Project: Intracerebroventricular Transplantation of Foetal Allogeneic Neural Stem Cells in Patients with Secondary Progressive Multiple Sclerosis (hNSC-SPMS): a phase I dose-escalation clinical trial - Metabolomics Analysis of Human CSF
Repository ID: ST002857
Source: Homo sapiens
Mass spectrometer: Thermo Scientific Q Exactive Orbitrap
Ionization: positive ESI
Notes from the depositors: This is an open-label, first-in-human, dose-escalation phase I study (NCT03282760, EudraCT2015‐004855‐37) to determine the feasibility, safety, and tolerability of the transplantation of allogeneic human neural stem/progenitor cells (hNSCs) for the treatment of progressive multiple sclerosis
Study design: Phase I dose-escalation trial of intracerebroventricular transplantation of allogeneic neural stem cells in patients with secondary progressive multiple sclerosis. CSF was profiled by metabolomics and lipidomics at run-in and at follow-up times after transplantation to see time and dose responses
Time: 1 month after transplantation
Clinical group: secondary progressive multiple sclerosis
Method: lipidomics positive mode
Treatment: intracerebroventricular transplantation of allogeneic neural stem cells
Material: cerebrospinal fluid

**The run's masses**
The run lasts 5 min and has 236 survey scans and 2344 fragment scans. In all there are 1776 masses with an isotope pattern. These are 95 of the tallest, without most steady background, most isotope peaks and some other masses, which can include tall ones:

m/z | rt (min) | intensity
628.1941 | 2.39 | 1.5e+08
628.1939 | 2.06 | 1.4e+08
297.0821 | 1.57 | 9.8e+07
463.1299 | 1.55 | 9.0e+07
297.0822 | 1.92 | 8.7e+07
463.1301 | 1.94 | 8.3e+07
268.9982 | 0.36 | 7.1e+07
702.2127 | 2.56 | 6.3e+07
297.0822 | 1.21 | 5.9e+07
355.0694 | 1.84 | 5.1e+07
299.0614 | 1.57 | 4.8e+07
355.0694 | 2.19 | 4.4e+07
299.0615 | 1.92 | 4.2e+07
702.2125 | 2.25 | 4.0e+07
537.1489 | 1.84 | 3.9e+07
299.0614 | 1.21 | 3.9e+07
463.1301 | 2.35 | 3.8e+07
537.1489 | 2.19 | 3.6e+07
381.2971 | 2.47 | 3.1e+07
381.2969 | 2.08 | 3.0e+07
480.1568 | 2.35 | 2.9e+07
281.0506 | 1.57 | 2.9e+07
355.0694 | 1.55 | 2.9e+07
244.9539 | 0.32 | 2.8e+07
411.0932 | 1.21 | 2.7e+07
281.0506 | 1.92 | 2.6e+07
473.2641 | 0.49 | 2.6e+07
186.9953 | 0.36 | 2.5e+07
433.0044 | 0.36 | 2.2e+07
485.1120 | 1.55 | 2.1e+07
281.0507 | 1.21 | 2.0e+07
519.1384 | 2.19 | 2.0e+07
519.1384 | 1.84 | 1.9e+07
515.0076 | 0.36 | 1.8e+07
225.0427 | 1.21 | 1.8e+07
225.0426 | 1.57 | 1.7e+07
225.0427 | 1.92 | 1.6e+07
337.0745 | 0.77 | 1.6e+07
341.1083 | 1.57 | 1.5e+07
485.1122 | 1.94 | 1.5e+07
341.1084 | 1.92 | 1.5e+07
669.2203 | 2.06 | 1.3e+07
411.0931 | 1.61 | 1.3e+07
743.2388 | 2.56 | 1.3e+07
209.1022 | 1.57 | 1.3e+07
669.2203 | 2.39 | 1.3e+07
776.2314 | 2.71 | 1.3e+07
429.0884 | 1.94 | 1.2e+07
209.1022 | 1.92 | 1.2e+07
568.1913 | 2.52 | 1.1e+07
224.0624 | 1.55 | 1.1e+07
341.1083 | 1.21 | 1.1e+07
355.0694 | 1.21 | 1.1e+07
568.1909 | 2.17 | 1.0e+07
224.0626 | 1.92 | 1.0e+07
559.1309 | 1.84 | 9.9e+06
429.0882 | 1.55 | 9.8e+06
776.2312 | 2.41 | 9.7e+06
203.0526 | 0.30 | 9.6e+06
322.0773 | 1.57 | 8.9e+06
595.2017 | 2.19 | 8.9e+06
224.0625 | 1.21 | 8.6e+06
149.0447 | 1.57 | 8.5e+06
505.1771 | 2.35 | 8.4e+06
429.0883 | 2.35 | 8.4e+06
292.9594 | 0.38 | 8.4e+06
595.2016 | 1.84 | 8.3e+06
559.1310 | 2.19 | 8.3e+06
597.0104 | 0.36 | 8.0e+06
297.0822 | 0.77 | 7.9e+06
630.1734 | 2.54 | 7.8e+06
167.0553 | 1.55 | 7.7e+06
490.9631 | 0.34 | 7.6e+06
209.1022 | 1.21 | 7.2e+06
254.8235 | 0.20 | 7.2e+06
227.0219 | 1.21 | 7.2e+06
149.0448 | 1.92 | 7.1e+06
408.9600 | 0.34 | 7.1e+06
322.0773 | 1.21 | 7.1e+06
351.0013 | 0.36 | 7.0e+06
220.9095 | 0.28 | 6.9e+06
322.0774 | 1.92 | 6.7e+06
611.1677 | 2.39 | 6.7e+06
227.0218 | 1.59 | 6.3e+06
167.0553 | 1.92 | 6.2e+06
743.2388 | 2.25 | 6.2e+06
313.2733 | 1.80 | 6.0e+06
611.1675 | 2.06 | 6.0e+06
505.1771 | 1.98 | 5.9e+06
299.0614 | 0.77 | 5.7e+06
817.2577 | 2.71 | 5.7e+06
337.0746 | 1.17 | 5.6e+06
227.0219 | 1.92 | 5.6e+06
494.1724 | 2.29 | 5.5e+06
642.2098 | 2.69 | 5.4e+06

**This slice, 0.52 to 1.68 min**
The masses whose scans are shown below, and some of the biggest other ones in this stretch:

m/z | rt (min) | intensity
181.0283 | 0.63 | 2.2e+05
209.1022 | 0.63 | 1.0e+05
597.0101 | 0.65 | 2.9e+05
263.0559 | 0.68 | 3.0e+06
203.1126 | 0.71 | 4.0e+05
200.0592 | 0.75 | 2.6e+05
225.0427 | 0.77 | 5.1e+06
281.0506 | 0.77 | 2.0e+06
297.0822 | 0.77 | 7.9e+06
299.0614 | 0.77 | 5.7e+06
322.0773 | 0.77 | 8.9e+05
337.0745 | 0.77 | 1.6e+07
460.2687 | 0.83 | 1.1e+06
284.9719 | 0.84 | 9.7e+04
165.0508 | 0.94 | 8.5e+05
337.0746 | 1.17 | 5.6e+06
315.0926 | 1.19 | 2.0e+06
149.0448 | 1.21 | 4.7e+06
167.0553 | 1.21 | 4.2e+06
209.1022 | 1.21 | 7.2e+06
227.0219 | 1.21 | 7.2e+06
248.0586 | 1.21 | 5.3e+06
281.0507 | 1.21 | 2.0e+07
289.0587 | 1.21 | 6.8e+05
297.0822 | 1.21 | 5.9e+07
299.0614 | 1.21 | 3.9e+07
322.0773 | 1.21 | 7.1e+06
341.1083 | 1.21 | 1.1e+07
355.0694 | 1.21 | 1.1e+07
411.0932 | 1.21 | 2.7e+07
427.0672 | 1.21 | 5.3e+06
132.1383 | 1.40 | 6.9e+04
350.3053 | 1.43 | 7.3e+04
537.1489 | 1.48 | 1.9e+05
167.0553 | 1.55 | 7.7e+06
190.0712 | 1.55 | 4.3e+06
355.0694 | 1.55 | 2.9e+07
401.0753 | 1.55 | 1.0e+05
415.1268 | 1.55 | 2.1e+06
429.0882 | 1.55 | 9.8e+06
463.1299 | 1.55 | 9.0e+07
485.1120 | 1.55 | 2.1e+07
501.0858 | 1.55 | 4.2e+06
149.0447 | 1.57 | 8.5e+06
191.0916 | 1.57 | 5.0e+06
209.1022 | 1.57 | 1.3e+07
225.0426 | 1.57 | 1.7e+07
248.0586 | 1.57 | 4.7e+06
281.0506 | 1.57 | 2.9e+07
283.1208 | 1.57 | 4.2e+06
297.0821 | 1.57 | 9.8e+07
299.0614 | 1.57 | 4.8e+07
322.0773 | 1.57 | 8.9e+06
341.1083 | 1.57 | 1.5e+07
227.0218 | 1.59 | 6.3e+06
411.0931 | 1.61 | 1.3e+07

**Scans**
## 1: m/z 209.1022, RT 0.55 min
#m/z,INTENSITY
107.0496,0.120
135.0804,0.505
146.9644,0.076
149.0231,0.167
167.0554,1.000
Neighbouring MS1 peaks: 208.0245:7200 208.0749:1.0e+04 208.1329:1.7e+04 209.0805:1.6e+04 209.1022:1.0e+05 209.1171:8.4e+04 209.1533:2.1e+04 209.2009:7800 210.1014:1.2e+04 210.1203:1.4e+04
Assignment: Best ion formula, uncertain: C8H17O6+. The spectrum may be mixed.
Chance of each structure for C8H16O6 [M+H]+: 0.19 propan-2-yl (2S,3R,4R)-2,3,4,5-tetrahydroxypentanoate, CC(C)OC(=O)C(O)C(O)C(O)CO; 0.81 none of these
Annotated peaks: 167.0554 C5H11O6+; 107.0496 C7H7O+

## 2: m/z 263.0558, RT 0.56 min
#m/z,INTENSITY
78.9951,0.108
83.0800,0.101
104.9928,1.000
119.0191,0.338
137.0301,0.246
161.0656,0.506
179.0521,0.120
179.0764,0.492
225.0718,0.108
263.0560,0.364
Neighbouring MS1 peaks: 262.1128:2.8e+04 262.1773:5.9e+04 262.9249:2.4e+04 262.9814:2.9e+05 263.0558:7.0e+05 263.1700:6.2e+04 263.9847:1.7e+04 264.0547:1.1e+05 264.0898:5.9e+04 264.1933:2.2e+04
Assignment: Reads as inorganic or metal-containing ion. A better scan would help confirm this.

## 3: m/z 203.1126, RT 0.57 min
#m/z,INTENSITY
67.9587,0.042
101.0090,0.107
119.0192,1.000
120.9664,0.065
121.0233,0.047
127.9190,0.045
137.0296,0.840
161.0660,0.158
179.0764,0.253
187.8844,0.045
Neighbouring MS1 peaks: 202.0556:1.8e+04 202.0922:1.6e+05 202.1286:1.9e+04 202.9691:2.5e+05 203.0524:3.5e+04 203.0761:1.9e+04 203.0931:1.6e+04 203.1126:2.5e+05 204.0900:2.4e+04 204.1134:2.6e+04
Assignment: Probably not a sample metabolite as such: magnesium adduct ion, MgC8H19O4+. The spectrum may be mixed.

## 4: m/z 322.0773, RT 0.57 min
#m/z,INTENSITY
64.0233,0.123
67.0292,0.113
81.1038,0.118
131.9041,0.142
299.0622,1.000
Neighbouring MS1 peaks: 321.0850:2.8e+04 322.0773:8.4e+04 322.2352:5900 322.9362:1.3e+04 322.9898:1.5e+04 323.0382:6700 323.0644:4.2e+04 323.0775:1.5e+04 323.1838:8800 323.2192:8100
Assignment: Reads as siloxane background ion. A better scan would help confirm this.

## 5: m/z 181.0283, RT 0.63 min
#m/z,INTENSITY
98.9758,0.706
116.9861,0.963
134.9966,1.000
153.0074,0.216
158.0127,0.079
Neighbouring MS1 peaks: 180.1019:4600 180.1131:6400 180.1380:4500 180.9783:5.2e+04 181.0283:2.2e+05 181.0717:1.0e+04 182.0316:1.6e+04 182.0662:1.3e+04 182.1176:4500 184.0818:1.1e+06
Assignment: Probably not a sample metabolite as such: calcium adduct ion, CaC9H10Na+.

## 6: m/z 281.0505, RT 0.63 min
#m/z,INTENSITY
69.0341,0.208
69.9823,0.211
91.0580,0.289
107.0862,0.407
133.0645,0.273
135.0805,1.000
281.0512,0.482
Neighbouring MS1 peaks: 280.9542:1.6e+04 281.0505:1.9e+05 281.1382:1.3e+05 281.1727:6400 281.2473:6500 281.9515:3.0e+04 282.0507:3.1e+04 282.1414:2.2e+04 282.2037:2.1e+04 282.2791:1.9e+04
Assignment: Reads as siloxane background ion. A better scan would help confirm this.

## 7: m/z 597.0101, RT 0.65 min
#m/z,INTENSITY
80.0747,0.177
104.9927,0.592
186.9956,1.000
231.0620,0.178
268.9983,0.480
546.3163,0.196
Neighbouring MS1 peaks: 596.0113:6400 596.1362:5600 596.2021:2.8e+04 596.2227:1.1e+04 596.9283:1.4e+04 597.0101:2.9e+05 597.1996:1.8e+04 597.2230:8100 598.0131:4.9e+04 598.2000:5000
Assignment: Probably not a sample metabolite as such: salt cluster ion, C14H21O14Na8+.

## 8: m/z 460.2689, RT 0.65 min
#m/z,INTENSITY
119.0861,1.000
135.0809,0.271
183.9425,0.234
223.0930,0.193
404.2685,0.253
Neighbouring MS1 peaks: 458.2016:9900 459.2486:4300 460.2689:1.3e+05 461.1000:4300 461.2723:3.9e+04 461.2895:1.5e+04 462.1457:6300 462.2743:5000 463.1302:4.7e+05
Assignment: Best ion formula, uncertain: C26H38NO6+. A better scan would help confirm this.
Annotated peaks: 135.0809 C9H11O+; 119.0861 C9H11+

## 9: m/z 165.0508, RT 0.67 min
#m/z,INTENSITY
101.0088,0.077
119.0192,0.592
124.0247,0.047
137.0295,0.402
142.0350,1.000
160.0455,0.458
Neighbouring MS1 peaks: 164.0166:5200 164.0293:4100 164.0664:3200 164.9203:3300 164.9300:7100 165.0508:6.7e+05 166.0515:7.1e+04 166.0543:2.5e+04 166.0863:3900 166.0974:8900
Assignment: Probably not a sample metabolite as such: magnesium adduct ion, MgC6H9N2O2+.

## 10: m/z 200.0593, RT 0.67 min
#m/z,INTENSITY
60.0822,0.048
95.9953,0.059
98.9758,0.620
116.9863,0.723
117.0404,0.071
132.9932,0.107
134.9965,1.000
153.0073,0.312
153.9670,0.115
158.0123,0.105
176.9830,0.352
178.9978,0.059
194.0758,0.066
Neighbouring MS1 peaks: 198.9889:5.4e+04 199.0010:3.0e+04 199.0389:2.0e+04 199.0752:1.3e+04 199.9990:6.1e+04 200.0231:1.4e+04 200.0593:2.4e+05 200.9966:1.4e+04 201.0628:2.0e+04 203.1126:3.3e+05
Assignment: Probably not a sample metabolite as such: calcium adduct ion, CaC8H13N2Na+.

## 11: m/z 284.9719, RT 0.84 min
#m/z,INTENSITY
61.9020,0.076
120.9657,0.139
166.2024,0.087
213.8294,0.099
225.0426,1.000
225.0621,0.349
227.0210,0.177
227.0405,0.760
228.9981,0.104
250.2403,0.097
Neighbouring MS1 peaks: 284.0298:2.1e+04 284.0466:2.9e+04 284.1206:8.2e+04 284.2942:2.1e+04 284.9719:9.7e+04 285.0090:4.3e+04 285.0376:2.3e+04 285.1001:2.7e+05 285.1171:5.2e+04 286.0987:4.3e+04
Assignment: Reads as siloxane background ion. The spectrum may be mixed.

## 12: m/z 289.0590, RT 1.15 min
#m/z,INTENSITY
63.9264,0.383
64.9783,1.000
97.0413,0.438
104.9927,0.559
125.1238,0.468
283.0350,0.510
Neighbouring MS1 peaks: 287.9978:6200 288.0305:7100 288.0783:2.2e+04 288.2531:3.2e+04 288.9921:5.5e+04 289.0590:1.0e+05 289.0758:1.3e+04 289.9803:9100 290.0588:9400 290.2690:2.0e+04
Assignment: Best ion formula, uncertain: C11H14ClN2O5+. A better scan would help confirm this.

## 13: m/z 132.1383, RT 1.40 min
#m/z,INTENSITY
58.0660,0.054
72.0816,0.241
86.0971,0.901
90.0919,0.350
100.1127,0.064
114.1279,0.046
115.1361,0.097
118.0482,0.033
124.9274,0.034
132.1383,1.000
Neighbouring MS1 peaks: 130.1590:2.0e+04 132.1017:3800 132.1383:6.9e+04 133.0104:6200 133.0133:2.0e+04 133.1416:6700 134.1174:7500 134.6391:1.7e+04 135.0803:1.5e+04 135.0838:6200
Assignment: C7H18NO+; most likely C7H17NO as [M+H]+. No structure assigned. Likely class: Organonitrogen compounds.
Chance of each structure for C7H17NO [M+H]+: 0.13 N-methyl-N-propylpropan-1-amine oxide, CCC[N+](C)([O-])CCC (in silico); 0.87 none of these
Annotated peaks: 132.1383 C7H18NO+ precursor; 114.1279 C7H16N+; 100.1127 C6H14N+; 90.0919 C4H12NO+; 86.0971 C5H12N+; 72.0816 C4H10N+; 58.0660 C3H8N+

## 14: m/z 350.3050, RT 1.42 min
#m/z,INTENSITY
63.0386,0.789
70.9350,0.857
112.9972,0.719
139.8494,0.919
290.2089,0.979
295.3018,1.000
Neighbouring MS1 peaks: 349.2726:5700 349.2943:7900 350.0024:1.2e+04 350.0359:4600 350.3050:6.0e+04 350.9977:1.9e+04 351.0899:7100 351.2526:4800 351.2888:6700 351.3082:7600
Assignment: Best ion formula, uncertain: C22H40NO2+. Some main peaks are unassigned, so the spectrum may be mixed.

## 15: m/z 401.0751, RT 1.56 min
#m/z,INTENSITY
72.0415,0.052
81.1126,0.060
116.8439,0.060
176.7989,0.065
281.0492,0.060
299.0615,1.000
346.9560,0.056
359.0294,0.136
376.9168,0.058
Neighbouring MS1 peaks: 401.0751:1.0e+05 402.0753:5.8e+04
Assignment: Reads as siloxane background ion.

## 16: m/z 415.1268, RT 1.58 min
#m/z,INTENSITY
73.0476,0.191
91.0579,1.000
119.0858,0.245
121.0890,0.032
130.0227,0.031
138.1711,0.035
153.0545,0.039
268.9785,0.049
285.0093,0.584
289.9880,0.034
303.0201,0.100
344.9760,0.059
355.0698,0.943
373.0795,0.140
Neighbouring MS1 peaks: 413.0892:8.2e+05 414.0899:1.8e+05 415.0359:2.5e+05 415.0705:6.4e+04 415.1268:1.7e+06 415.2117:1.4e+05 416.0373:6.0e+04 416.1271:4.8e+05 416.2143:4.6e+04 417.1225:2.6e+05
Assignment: Reads as siloxane background ion.

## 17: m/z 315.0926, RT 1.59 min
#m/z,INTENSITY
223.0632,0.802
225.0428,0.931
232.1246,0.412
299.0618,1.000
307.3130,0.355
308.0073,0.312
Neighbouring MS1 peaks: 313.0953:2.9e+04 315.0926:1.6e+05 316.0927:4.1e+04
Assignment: Reads as siloxane background ion.

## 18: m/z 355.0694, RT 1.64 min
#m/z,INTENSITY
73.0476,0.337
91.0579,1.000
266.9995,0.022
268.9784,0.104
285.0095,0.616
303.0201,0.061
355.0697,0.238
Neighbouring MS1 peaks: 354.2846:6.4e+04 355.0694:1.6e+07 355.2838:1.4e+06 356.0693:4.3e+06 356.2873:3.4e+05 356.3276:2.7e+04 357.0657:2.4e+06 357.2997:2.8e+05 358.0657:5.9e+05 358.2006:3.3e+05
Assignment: Reads as siloxane background ion.

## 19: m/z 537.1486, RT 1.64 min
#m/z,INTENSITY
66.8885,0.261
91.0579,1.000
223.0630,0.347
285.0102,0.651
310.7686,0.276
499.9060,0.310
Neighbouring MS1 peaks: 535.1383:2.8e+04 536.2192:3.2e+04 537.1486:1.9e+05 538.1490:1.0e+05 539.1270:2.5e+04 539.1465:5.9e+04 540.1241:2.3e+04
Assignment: Reads as siloxane background ion.

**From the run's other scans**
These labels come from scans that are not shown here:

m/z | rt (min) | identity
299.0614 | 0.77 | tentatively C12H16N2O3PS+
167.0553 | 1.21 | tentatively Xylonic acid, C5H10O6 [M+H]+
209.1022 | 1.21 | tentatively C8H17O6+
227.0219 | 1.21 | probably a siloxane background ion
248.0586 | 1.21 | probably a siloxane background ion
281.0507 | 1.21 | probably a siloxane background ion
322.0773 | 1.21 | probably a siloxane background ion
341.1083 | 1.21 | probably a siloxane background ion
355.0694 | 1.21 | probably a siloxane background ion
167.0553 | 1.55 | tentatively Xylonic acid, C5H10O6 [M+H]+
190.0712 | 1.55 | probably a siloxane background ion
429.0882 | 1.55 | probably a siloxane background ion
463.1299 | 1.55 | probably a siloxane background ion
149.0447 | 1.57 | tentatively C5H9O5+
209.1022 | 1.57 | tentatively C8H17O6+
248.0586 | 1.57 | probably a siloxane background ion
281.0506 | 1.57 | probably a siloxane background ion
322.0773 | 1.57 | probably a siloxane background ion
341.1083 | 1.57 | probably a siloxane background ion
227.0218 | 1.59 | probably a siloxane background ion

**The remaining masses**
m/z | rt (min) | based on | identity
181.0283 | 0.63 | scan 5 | probably a calcium adduct ion
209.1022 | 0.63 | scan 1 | tentatively C8H17O6+ (the spectrum may be mixed)
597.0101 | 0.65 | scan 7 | probably a salt cluster ion
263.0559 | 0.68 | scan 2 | probably an inorganic or metal-containing ion
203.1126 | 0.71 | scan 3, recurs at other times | probably a magnesium adduct ion (perhaps background, or a peak's tail)
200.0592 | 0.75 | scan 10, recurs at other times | probably a calcium adduct ion (perhaps background, or a peak's tail)
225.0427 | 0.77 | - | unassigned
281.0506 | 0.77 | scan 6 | probably a siloxane background ion
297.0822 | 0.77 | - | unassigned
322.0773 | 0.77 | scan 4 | probably a siloxane background ion
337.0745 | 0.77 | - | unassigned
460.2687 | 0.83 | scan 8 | tentatively C26H38NO6+
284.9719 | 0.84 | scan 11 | probably a siloxane background ion
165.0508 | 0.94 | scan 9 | probably a magnesium adduct ion
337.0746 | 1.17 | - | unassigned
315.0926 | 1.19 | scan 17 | probably a siloxane background ion
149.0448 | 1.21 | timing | probably [M+H-H2O]+ of the molecule that gives 167.0553 (tentatively Xylonic acid)
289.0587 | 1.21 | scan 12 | tentatively C11H14ClN2O5+
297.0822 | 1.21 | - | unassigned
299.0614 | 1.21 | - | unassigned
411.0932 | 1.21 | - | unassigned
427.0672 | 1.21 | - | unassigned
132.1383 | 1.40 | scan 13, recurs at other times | probably C7H17NO [M+H]+ (perhaps background, or a peak's tail)
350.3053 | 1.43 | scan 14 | tentatively C22H40NO2+ (the spectrum may be mixed)
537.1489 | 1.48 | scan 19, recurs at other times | probably a siloxane background ion (perhaps background, or a peak's tail)
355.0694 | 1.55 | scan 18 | probably a siloxane background ion
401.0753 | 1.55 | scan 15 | probably a siloxane background ion
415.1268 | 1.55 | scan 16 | probably a siloxane background ion
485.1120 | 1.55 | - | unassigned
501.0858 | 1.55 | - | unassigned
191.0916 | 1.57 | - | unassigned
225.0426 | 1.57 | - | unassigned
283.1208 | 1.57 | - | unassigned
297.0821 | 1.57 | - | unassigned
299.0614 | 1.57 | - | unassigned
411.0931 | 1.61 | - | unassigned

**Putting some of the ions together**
- At 1.21 min, 2 masses probably come from one molecule, tentatively Xylonic acid (C5H10O6): 167.0553 [M+H]+ and 149.0448 [M+H-H2O]+.